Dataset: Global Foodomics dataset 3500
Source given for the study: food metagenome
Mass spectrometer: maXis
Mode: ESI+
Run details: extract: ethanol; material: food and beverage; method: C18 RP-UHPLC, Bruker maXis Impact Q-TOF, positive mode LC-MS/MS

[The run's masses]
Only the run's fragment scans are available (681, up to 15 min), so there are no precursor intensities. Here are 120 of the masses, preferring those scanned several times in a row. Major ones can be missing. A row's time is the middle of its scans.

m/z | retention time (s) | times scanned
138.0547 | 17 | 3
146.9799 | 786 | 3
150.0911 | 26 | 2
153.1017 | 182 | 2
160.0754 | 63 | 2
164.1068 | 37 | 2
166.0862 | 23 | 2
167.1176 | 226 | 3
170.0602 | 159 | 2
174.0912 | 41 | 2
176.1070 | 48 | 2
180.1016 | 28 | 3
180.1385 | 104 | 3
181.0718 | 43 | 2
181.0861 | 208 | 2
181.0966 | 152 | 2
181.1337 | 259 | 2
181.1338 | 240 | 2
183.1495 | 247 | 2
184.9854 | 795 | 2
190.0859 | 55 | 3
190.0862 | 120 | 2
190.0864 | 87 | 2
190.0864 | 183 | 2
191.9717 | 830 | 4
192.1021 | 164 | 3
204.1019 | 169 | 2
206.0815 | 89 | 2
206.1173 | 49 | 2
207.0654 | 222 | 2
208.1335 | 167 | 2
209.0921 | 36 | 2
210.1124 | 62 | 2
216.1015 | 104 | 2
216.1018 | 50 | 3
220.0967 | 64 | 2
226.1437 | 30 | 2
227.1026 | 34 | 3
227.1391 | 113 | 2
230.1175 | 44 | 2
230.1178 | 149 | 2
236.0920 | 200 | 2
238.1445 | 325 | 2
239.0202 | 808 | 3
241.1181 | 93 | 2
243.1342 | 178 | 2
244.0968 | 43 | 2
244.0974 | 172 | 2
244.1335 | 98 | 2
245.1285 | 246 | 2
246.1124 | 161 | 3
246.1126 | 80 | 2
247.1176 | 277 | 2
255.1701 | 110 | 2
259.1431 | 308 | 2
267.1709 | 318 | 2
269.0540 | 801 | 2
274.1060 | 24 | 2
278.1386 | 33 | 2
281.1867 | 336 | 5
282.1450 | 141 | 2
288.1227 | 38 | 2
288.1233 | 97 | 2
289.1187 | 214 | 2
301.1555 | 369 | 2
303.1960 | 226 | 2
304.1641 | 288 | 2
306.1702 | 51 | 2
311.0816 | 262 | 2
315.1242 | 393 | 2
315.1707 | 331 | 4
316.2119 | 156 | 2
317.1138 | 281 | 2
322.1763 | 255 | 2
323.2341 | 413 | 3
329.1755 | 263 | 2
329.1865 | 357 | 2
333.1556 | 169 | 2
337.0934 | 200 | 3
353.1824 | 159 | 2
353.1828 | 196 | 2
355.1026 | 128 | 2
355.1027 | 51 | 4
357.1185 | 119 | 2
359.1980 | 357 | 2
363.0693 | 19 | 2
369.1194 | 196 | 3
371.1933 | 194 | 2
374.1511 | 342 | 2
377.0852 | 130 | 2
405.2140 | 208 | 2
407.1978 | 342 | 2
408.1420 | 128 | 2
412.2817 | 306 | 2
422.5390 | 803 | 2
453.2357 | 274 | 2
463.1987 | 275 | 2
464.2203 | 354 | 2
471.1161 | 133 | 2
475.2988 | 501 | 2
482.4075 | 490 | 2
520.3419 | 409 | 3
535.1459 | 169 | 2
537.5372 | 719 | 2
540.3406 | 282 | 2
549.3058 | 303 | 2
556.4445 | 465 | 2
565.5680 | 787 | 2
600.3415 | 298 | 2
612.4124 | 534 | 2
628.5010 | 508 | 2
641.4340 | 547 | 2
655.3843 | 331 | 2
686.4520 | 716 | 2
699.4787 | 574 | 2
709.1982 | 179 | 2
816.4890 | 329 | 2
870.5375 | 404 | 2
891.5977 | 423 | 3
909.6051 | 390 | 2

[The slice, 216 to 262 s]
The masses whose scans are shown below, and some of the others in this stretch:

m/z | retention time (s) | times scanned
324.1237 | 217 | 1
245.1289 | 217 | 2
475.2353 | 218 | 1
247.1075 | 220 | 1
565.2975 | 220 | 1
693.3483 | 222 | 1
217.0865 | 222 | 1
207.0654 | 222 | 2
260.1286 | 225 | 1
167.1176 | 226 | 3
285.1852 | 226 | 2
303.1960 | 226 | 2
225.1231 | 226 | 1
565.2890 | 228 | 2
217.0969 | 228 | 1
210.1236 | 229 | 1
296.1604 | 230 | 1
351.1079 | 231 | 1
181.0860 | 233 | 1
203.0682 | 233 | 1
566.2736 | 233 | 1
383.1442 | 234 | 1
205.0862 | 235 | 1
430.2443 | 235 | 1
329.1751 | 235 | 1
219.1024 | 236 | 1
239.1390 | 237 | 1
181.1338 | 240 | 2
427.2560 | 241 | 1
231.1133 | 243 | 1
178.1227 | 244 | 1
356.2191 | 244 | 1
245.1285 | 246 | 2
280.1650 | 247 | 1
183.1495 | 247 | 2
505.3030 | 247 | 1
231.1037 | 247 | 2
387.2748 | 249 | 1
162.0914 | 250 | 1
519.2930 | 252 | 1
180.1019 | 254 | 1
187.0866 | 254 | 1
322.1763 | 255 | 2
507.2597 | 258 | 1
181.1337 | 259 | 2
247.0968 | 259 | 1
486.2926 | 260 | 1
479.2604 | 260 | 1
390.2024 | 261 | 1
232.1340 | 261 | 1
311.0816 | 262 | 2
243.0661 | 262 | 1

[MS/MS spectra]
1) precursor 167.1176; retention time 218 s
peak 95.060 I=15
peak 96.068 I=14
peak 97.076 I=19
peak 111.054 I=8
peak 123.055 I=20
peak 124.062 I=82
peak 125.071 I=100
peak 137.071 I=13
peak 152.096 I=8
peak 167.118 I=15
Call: C9H15N2O+; most likely C9H14N2O as [M+H]+. No structure assigned. Confidence 0.96. Likely class: Diazines.
Peaks: 167.118: C9H15N2O+ (precursor); 137.071: C7H9N2O+ (loss of C2H6); 125.071: C6H9N2O+ (loss of C3H6); 124.062: C6H8N2O+•; 123.055: C6H7N2O+ (loss of C3H8); 111.054: C5H7N2O+ (loss of C4H8); 97.076: C5H9N2+ (loss of C4H6O); 95.060: C5H7N2+ (loss of C4H8O)
Candidates for C9H14N2O [M+H]+, with the chance of each: 0.42 3-Isobutyl-2-methoxypyrazine, COc1nccnc1CC(C)C; 0.08 5-methyl-3-(2-methylpropyl)-1H-pyrazin-2-one, Cc1c[nH]c(=O)c(CC(C)C)n1; 0.05 1-methyl-3-(2-methylpropyl)pyrazin-2-one, CC(C)Cc1nccn(C)c1=O; 0.03 Cc1cnc(CC(C)C)c(=O)[nH]1 (in silico); 0.03 Cc1ncc(CC(C)C)nc1O (in silico); 0.39 something else

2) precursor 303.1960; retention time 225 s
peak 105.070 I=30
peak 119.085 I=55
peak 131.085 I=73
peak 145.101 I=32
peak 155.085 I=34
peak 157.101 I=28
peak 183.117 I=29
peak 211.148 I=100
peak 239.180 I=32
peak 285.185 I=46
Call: The ion is C19H27O3+. Confidence 1.00.
Peaks: 285.185: C19H25O2+ (loss of H2O); 239.180: C18H23+ (loss of CH2O2 + H2O); 211.148: C16H19+ (loss of C3H8O3); 183.117: C14H15+ (loss of C5H12O3); 157.101: C12H13+ (loss of C7H14O3); 155.085: C12H11+ (loss of C7H16O3); 145.101: C11H13+ (loss of C8H14O3); 131.085: C10H11+ (loss of C9H16O3); 119.085: C9H11+ (loss of C10H16O3); 105.070: C8H9+ (loss of C11H18O3)

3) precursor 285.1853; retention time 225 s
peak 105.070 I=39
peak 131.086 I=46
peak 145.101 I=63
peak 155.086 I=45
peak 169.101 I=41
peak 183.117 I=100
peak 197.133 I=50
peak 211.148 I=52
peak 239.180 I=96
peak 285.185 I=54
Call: The ion is C19H25O2+. Confidence 0.99.
Peaks: 285.185: C19H25O2+ (precursor); 239.180: C18H23+ (loss of CH2O2); 211.148: C16H19+ (loss of C3H6O2); 197.133: C15H17+ (loss of C4H8O2); 183.117: C14H15+ (loss of C5H10O2); 169.101: C13H13+ (loss of C6H12O2); 155.086: C12H11+ (loss of C7H14O2); 145.101: C11H13+ (loss of C8H12O2); 131.086: C10H11+ (loss of C9H14O2); 105.070: C8H9+ (loss of C11H16O2)

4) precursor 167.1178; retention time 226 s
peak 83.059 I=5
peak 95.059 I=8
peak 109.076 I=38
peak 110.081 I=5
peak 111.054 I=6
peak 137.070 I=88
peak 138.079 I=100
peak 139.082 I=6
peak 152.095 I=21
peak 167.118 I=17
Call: C9H15N2O+; most likely C9H14N2O as [M+H]+. No structure assigned. Confidence 0.99.
Peaks: 167.118: C9H15N2O+ (precursor); 152.095: C8H12N2O+•; 138.079: C7H10N2O+•; 137.070: C7H9N2O+ (loss of C2H6); 111.054: C5H7N2O+ (loss of C4H8); 109.076: C6H9N2+ (loss of C3H6O); 95.059: C5H7N2+ (loss of C4H8O)
Candidates for C9H14N2O [M+H]+, with the chance of each: 0.49 CCC(C)c1nccnc1OC; 0.51 something else

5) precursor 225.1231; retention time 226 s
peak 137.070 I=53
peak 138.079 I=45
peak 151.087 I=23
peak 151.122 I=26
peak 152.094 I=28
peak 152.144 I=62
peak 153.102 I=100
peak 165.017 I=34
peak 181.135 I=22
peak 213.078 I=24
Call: C11H17N2O3+; most likely C11H16N2O3 as [M+H]+. No structure assigned. Confidence 0.74.
Peaks: 153.102: C8H13N2O+ (loss of C3H4O2); 152.094: C8H12N2O+•; 151.122: C9H15N2+ (loss of C2H2O3); 151.087: C8H11N2O+ (loss of C3H6O2); 138.079: C7H10N2O+•; 137.070: C7H9N2O+ (loss of C4H8O2)

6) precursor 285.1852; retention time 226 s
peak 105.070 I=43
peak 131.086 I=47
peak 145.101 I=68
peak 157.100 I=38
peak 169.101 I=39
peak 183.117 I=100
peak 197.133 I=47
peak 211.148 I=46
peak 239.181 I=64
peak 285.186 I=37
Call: The ion is C19H25O2+. Confidence 0.99.
Peaks: 285.186: C19H25O2+ (precursor); 211.148: C16H19+ (loss of C3H6O2); 197.133: C15H17+ (loss of C4H8O2); 183.117: C14H15+ (loss of C5H10O2); 169.101: C13H13+ (loss of C6H12O2); 157.100: C12H13+ (loss of C7H12O2); 145.101: C11H13+ (loss of C8H12O2); 131.086: C10H11+ (loss of C9H14O2); 105.070: C8H9+ (loss of C11H16O2)

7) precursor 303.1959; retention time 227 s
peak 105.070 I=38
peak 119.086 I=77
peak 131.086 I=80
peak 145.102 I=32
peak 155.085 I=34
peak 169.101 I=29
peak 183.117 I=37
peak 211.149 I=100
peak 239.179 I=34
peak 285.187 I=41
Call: The ion is C19H27O3+. Confidence 0.95.
Peaks: 239.179: C18H23+ (loss of CH2O2 + H2O); 211.149: C16H19+ (loss of C3H8O3); 183.117: C14H15+ (loss of C5H12O3); 169.101: C13H13+ (loss of C6H14O3); 155.085: C12H11+ (loss of C7H16O3); 145.102: C11H13+ (loss of C8H14O3); 131.086: C10H11+ (loss of C9H16O3); 119.086: C9H11+ (loss of C10H16O3); 105.070: C8H9+ (loss of C11H18O3)

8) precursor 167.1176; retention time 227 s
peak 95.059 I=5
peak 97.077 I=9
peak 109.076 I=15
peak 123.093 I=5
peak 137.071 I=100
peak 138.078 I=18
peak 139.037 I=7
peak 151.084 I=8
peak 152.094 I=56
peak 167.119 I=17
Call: C9H15N2O+; most likely C9H14N2O as [M+H]+. No structure assigned. Confidence 0.94. Likely class: Diazines.
Peaks: 167.119: C9H15N2O+ (precursor); 152.094: C8H12N2O+•; 138.078: C7H10N2O+•; 137.071: C7H9N2O+ (loss of C2H6); 109.076: C6H9N2+ (loss of C3H6O)
Candidates for C9H14N2O [M+H]+, with the chance of each: 0.49 CCC(C)c1nccnc1OC; 0.51 something else

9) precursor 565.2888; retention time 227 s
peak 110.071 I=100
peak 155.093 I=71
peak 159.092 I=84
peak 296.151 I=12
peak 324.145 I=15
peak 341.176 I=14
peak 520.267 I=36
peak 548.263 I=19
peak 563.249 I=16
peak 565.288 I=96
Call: C28H37N8O5+; most likely C28H36N8O5 as [M+H]+. No structure assigned. Confidence 0.98. Likely class: Polypeptides.
Peaks: 565.288: C28H37N8O5+ (precursor); 548.263: C28H34N7O5+ (loss of NH3); 520.267: C27H34N7O4+ (loss of CH3NO); 324.145: C17H18N5O2+; 159.092: C10H11N2+; 155.093: C6H11N4O+; 110.071: C5H8N3+
Candidates for C28H36N8O5 [M+H]+, with the chance of each: 0.12 CC(C)CC(NC(=O)C1CCC(=O)N1)C(=O)NC(Cc1c[nH]c2ccccc12)C(=O)NC(Cc1cnc[nH]1)C(N)=O (in silico); 0.06 CCC(C)C(NC(=O)C1CCC(=O)N1)C(=O)NC(Cc1c[nH]c2ccccc12)C(=O)NC(Cc1cnc[nH]1)C(N)=O (in silico); 0.82 something else

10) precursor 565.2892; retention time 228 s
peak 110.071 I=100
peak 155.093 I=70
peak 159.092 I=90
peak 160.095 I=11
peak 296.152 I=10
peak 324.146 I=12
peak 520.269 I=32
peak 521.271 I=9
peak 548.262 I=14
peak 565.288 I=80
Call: C28H37N8O5+; most likely C28H36N8O5 as [M+H]+. No structure assigned. Confidence 1.00. Likely class: Polypeptides.
Peaks: 565.288: C28H37N8O5+ (precursor); 548.262: C28H34N7O5+ (loss of NH3); 520.269: C27H34N7O4+ (loss of CH3NO); 159.092: C10H11N2+; 155.093: C6H11N4O+; 110.071: C5H8N3+
Candidates for C28H36N8O5 [M+H]+, with the chance of each: 0.12 CC(C)CC(NC(=O)C1CCC(=O)N1)C(=O)NC(Cc1c[nH]c2ccccc12)C(=O)NC(Cc1cnc[nH]1)C(N)=O (in silico); 0.06 CCC(C)C(NC(=O)C1CCC(=O)N1)C(=O)NC(Cc1c[nH]c2ccccc12)C(=O)NC(Cc1cnc[nH]1)C(N)=O (in silico); 0.82 something else

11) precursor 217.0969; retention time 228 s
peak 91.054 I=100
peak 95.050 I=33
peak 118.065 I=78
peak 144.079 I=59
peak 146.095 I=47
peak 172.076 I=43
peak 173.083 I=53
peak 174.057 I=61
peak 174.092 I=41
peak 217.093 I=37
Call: C12H13N2O2+; most likely C12H12N2O2 as [M+H]+. No structure assigned.

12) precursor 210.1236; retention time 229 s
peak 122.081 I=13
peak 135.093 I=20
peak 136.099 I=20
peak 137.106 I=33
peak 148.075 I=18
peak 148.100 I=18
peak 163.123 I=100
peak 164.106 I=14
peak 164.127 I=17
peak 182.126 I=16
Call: By mass alone: 163.123 C10H15N2+. Formula candidates: C10H16N3O2+ 0.26.

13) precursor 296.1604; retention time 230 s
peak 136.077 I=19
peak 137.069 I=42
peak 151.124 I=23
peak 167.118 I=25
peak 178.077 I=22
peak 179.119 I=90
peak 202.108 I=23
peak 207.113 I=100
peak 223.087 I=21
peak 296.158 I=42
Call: Best ion formula, uncertain: C14H22N3O4+.

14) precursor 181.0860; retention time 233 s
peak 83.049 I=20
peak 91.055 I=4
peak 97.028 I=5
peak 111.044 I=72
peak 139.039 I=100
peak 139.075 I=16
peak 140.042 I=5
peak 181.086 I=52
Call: The ion is C10H13O3+. Confidence 1.00.
Peaks: 181.086: C10H13O3+ (precursor); 139.075: C8H11O2+ (loss of C2H2O); 139.039: C7H7O3+ (loss of C3H6); 111.044: C6H7O2+ (loss of C4H6O); 97.028: C5H5O2+ (loss of C5H8O); 91.055: C7H7+ (loss of C3H6O3); 83.049: C5H7O+ (loss of C5H6O2)

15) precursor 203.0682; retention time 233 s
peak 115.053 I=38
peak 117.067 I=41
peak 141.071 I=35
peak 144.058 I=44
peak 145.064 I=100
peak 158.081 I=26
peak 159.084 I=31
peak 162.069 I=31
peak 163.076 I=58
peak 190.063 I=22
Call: C10H12NaO3+; most likely C10H12O3 as [M+Na]+. No structure assigned. This ion alone may not settle the call. Confidence 0.90.
Peaks: 163.076: C10H11O2+ (loss of HNaO); 145.064: C10H9O+; 144.058: C10H8O+•

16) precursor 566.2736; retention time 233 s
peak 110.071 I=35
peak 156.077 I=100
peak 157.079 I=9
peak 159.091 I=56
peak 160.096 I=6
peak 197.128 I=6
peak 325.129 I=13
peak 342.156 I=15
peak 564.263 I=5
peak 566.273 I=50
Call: C28H36N7O6+; most likely C28H35N7O6 as [M+H]+. No structure assigned. Confidence 0.99.
Peaks: 566.273: C28H36N7O6+ (precursor); 342.156: C17H20N5O3+; 325.129: C17H17N4O3+; 197.128: C10H17N2O2+; 159.091: C10H11N2+; 156.077: C6H10N3O2+; 110.071: C5H8N3+
Candidates for C28H35N7O6 [M+H]+, with the chance of each: 0.16 CCC(C)C(NC(=O)C1CCC(=O)N1)C(=O)NC(Cc1c[nH]c2ccccc12)C(=O)NC(Cc1cnc[nH]1)C(=O)O (in silico); 0.06 CC(C)CC(NC(=O)C1CCC(=O)N1)C(=O)NC(Cc1c[nH]c2ccccc12)C(=O)NC(Cc1cnc[nH]1)C(=O)O (in silico); 0.78 something else

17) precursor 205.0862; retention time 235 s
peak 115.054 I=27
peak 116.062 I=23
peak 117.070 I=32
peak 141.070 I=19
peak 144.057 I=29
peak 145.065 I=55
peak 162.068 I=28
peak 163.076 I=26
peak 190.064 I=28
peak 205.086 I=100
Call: The ion is C12H13O3+. Confidence 1.00.
Peaks: 163.076: C10H11O2+ (loss of C2H2O); 162.068: C10H10O2+•; 145.065: C10H9O+ (loss of C2H4O2); 144.057: C10H8O+•; 141.070: C11H9+ (loss of CH2O2 + H2O); 117.070: C9H9+ (loss of C3H4O3); 116.062: C9H8+•; 115.054: C9H7+ (loss of C3H6O3)

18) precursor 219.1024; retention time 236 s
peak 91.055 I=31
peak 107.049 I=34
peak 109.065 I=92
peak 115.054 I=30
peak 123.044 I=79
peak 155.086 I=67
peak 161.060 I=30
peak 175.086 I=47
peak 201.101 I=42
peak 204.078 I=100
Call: Losses from the precursor: CH2O2 + H2O to 155.086. Formula candidates: C13H15O3+ 0.89. If C13H15O3+: assigned product ions: 161.060 C10H9O2+, 155.086 C12H11+, 123.044 C7H7O2+, 115.054 C9H7+, 109.065 C7H9O+, 107.049 C7H7O+, 91.055 C7H7+.

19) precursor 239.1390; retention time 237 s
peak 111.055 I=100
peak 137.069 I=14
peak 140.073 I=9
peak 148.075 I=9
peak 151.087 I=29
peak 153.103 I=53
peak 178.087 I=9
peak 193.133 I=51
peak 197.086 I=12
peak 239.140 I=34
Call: Best ion formula, uncertain: C12H19N2O3+. Confidence 0.87.
Peaks: 239.140: C12H19N2O3+ (precursor); 193.133: C11H17N2O+ (loss of CH2O2); 178.087: C10H12NO2+ (loss of C2H7NO); 153.103: C8H13N2O+ (loss of C4H6O2); 151.087: C8H11N2O+ (loss of C4H8O2); 148.075: C9H10NO+ (loss of C3H9NO2); 111.055: C5H7N2O+ (loss of C7H12O2)

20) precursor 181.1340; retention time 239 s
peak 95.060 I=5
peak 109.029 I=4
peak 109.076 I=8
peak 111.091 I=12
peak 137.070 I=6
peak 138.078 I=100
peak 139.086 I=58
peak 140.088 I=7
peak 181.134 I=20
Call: C10H17N2O+; most likely C10H16N2O as [M+H]+. No structure assigned. Confidence 0.94. Likely class: Diazines.
Peaks: 181.134: C10H17N2O+ (precursor); 139.086: C7H11N2O+ (loss of C3H6); 138.078: C7H10N2O+•; 137.070: C7H9N2O+ (loss of C3H8); 111.091: C6H11N2+ (loss of C4H6O); 109.076: C6H9N2+ (loss of C4H8O); 95.060: C5H7N2+ (loss of C5H10O)
Candidates for C10H16N2O [M+H]+, with the chance of each: 0.09 5,6-dimethyl-3-(2-methylpropyl)-1H-pyrazin-2-one, Cc1nc(CC(C)C)c(=O)[nH]c1C; 0.05 1,6-dimethyl-3-(2-methylpropyl)pyrazin-2-one, Cc1cnc(CC(C)C)c(=O)n1C; 0.86 something else

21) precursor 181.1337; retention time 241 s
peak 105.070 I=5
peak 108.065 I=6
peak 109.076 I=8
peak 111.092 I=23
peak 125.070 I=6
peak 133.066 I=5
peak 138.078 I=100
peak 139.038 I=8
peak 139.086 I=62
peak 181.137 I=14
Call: C10H17N2O+; most likely C10H16N2O as [M+H]+. No structure assigned. Confidence 0.93.
Peaks: 139.086: C7H11N2O+ (loss of C3H6); 138.078: C7H10N2O+•; 125.070: C6H9N2O+ (loss of C4H8); 111.092: C6H11N2+ (loss of C4H6O); 109.076: C6H9N2+ (loss of C4H8O); 105.070: C8H9+ (loss of C2H8N2O)
Candidates for C10H16N2O [M+H]+, with the chance of each: 0.09 5,6-dimethyl-3-(2-methylpropyl)-1H-pyrazin-2-one, Cc1nc(CC(C)C)c(=O)[nH]c1C; 0.05 1,6-dimethyl-3-(2-methylpropyl)pyrazin-2-one, Cc1cnc(CC(C)C)c(=O)n1C; 0.86 something else

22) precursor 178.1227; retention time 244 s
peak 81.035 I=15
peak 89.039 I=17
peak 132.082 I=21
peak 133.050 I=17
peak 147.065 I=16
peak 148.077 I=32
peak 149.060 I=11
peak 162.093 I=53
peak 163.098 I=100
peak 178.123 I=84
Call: C11H16NO+; most likely C11H15NO as [M+H]+. No structure assigned.

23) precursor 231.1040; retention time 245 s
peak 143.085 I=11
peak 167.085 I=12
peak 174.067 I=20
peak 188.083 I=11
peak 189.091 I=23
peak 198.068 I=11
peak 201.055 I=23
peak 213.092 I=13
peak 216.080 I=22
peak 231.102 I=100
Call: The ion is C14H15O3+. Confidence 1.00.
Peaks: 231.102: C14H15O3+ (precursor); 213.092: C14H13O2+ (loss of H2O); 201.055: C12H9O3+ (loss of C2H6); 198.068: C13H10O2+•; 189.091: C12H13O2+ (loss of C2H2O); 188.083: C12H12O2+•; 174.067: C11H10O2+•; 167.085: C13H11+ (loss of CH2O2 + H2O); 143.085: C11H11+ (loss of C3H4O3)

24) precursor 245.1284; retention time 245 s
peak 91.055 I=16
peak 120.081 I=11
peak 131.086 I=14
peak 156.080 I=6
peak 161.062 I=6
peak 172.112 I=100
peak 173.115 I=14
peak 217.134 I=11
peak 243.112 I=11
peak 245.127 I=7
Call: Losses from the precursor: CO to 217.134. Formula candidates: C14H17N2O2+ 0.88. If C14H17N2O2+: fragment formulas: 217.134 C13H17N2O+, 172.112 C12H14N+, 156.080 C11H10N+, 131.086 C10H11+, 120.081 C8H10N+, 91.055 C7H7+.

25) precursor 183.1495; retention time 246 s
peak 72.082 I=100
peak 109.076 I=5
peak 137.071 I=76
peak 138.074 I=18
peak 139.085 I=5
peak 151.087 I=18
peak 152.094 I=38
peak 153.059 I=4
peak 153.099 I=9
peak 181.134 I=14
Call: By mass alone: 109.076 C6H9N2+, 72.082 C4H10N+.

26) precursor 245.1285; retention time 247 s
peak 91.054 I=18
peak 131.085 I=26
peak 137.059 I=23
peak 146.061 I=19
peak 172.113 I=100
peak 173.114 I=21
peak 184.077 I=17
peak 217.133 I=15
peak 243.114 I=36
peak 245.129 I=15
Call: Best ion formula, uncertain: C14H17N2O2+.

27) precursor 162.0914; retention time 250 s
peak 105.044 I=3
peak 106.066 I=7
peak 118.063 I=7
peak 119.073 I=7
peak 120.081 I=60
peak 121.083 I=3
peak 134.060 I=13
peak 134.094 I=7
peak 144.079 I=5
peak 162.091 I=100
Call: The ion is C10H12NO+. This ion alone may not settle the call. Confidence 0.94.
Peaks: 162.091: C10H12NO+ (precursor); 134.060: C8H8NO+ (loss of C2H4); 120.081: C8H10N+ (loss of C2H2O); 119.073: C8H9N+•

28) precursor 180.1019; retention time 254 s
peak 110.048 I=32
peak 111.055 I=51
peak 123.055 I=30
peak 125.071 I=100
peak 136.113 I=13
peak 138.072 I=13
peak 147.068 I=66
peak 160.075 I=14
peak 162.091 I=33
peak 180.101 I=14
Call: C10H14NO2+; most likely C10H13NO2 as [M+H]+. No structure assigned. Much of the strong signal is not assigned to this ion.

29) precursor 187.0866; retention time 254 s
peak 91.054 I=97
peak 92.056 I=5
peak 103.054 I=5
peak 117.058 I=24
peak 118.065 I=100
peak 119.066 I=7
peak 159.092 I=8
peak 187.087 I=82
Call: C11H11N2O+; most likely C11H10N2O as [M+H]+. No structure assigned. Confidence 0.89.
Peaks: 187.087: C11H11N2O+ (precursor); 159.092: C10H11N2+ (loss of CO); 118.065: C8H8N+ (loss of C3H3NO); 117.058: C8H7N+•; 103.054: C8H7+ (loss of C3H4N2O); 91.054: C7H7+ (loss of C4H4N2O)
Candidates for C11H10N2O [M+H]+, with the chance of each: 0.28 4-benzylidene-2-methyl-1H-imidazol-5-one, CC1=NC(=Cc2ccccc2)C(=O)N1; 0.72 something else

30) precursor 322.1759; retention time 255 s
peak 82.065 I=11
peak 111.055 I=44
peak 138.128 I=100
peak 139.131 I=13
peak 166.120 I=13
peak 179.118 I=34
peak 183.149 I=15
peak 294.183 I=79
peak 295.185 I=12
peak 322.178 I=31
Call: Best ion formula, uncertain: C16H24N3O4+. The call may need more than this one scan. Confidence 0.63.
Peaks: 322.178: C16H24N3O4+ (precursor); 294.183: C15H24N3O3+ (loss of CO); 183.149: C10H19N2O+ (loss of C6H5NO3); 179.118: C10H15N2O+ (loss of C6H9NO3); 138.128: C9H16N+ (loss of C7H8N2O4); 111.055: C5H7N2O+; 82.065: C5H8N+

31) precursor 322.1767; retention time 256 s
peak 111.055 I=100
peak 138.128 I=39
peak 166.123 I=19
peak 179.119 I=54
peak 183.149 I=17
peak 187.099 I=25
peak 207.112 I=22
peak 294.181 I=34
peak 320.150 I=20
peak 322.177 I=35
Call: Best ion formula, uncertain: C16H24N3O4+. Confidence 0.59.
Peaks: 322.177: C16H24N3O4+ (precursor); 294.181: C15H24N3O3+ (loss of CO); 207.112: C11H15N2O2+ (loss of C5H9NO2); 187.099: C12H13NO+•; 183.149: C10H19N2O+ (loss of C6H5NO3); 179.119: C10H15N2O+ (loss of C6H9NO3); 166.123: C10H16NO+ (loss of C6H8N2O3); 138.128: C9H16N+ (loss of C7H8N2O4); 111.055: C5H7N2O+

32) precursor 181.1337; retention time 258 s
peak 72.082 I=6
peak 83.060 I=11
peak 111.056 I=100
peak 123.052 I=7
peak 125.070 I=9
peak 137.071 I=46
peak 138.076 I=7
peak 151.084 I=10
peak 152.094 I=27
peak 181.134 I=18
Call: C10H17N2O+; most likely C10H16N2O as [M+H]+. No structure assigned. Confidence 0.84.
Peaks: 181.134: C10H17N2O+ (precursor); 152.094: C8H12N2O+•; 137.071: C7H9N2O+ (loss of C3H8); 125.070: C6H9N2O+ (loss of C4H8); 111.056: C5H7N2O+ (loss of C5H10); 83.060: C4H7N2+ (loss of C6H10O); 72.082: C4H10N+ (loss of C6H7NO)

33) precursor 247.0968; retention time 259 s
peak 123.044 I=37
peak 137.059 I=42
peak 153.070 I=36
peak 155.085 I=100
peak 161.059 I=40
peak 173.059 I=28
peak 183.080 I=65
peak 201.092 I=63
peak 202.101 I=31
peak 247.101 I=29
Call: The ion is C14H15O4+. Confidence 0.99.
Peaks: 201.092: C13H13O2+ (loss of CH2O2); 183.080: C13H11O+ (loss of CH2O2 + H2O); 173.059: C11H9O2+ (loss of C3H6O2); 161.059: C10H9O2+ (loss of C4H6O2); 155.085: C12H11+ (loss of C2H4O4); 153.070: C12H9+ (loss of C2H6O4); 137.059: C8H9O2+ (loss of C6H6O2); 123.044: C7H7O2+ (loss of C7H8O2)

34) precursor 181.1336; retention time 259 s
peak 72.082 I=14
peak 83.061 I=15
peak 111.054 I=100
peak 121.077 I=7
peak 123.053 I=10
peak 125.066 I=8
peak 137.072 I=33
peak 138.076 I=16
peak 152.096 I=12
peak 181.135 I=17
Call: Best ion formula, uncertain: C10H17N2O+. The call may need more than this one scan. Confidence 0.84.
Peaks: 181.135: C10H17N2O+ (precursor); 111.054: C5H7N2O+ (loss of C5H10); 83.061: C4H7N2+ (loss of C6H10O)
Candidates for C10H16N2O [M+H]+, with the chance of each: 0.07 5,6-dimethyl-3-(2-methylpropyl)-1H-pyrazin-2-one, Cc1nc(CC(C)C)c(=O)[nH]c1C; 0.03 1,6-dimethyl-3-(2-methylpropyl)pyrazin-2-one, Cc1cnc(CC(C)C)c(=O)n1C; 0.90 something else

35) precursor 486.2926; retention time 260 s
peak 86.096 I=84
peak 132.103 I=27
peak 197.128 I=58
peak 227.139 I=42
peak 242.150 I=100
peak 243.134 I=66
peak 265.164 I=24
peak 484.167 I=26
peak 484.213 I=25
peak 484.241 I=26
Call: C22H40N5O7+; most likely C22H39N5O7 as [M+H]+. No structure assigned. Confidence 0.92. Likely class: Carboxylic acids and derivatives.
Peaks: 265.164: C12H25O6+; 243.134: C11H19N2O4+; 242.150: C11H20N3O3+; 227.139: C11H19N2O3+; 197.128: C10H17N2O2+; 86.096: C5H12N+

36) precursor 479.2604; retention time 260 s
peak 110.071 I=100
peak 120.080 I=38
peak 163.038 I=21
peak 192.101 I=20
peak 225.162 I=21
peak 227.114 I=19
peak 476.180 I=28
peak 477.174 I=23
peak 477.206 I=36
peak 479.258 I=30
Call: By mass alone: 120.080 C8H10N+. Often a marker: 120.080 (phenylalanine immonium); isomers are possible.

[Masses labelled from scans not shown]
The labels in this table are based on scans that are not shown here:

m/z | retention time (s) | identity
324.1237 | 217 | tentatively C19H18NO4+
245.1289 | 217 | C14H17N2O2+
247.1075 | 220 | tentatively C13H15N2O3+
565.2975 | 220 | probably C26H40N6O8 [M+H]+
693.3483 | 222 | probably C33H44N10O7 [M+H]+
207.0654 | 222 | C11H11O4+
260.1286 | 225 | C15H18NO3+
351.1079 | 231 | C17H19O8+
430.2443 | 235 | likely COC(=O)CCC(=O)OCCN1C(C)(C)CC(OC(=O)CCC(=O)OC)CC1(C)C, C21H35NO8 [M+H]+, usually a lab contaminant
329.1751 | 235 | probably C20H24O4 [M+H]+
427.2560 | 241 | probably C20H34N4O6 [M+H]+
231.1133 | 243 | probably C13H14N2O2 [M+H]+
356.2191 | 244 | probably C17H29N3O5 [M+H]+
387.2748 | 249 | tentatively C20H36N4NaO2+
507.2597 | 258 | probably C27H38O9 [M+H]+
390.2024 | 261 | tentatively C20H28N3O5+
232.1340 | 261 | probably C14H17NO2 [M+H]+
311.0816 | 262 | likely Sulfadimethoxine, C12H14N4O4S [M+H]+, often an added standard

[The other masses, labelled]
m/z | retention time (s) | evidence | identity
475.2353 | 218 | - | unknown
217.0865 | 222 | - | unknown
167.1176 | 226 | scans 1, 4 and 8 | probably C9H14N2O [M+H]+
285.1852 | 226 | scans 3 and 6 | C19H25O2+
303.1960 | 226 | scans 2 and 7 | C19H27O3+
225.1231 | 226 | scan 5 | probably C11H16N2O3 [M+H]+
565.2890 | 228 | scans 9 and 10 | probably C28H36N8O5 [M+H]+
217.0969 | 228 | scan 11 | probably C12H12N2O2 [M+H]+
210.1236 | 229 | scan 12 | unknown
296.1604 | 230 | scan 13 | tentatively C14H22N3O4+
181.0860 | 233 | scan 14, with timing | probably [M+H]+ of the molecule that gives 203.0682 (C10H12O3)
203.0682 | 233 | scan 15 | probably C10H12O3 [M+Na]+
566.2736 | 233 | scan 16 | probably C28H35N7O6 [M+H]+
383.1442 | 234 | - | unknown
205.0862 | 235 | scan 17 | C12H13O3+
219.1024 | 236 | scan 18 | unknown
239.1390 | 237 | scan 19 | tentatively C12H19N2O3+
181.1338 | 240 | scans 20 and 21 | probably C10H16N2O [M+H]+
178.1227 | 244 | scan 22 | probably C11H15NO [M+H]+
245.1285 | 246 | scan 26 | tentatively C14H17N2O2+
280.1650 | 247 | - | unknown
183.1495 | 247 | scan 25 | unknown
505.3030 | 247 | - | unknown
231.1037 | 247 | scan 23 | C14H15O3+
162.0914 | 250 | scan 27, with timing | probably [M+H-H2O]+ of the molecule that gives 180.1019 (C10H13NO2)
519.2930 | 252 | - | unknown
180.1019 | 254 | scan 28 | probably C10H13NO2 [M+H]+ (the spectrum may be mixed)
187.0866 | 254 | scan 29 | probably C11H10N2O [M+H]+
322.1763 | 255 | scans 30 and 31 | tentatively C16H24N3O4+
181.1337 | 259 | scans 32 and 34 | probably C10H16N2O [M+H]+
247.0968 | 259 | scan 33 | C14H15O4+
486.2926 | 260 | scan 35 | probably C22H39N5O7 [M+H]+
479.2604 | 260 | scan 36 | unknown
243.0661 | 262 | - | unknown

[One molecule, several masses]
- At 233 s, 2 masses probably come from one molecule, C10H12O3: 203.0682 [M+Na]+ and 181.0860 [M+H]+.
- At 254 s, 2 masses probably come from one molecule, C10H13NO2: 180.1019 [M+H]+ and 162.0914 [M+H-H2O]+.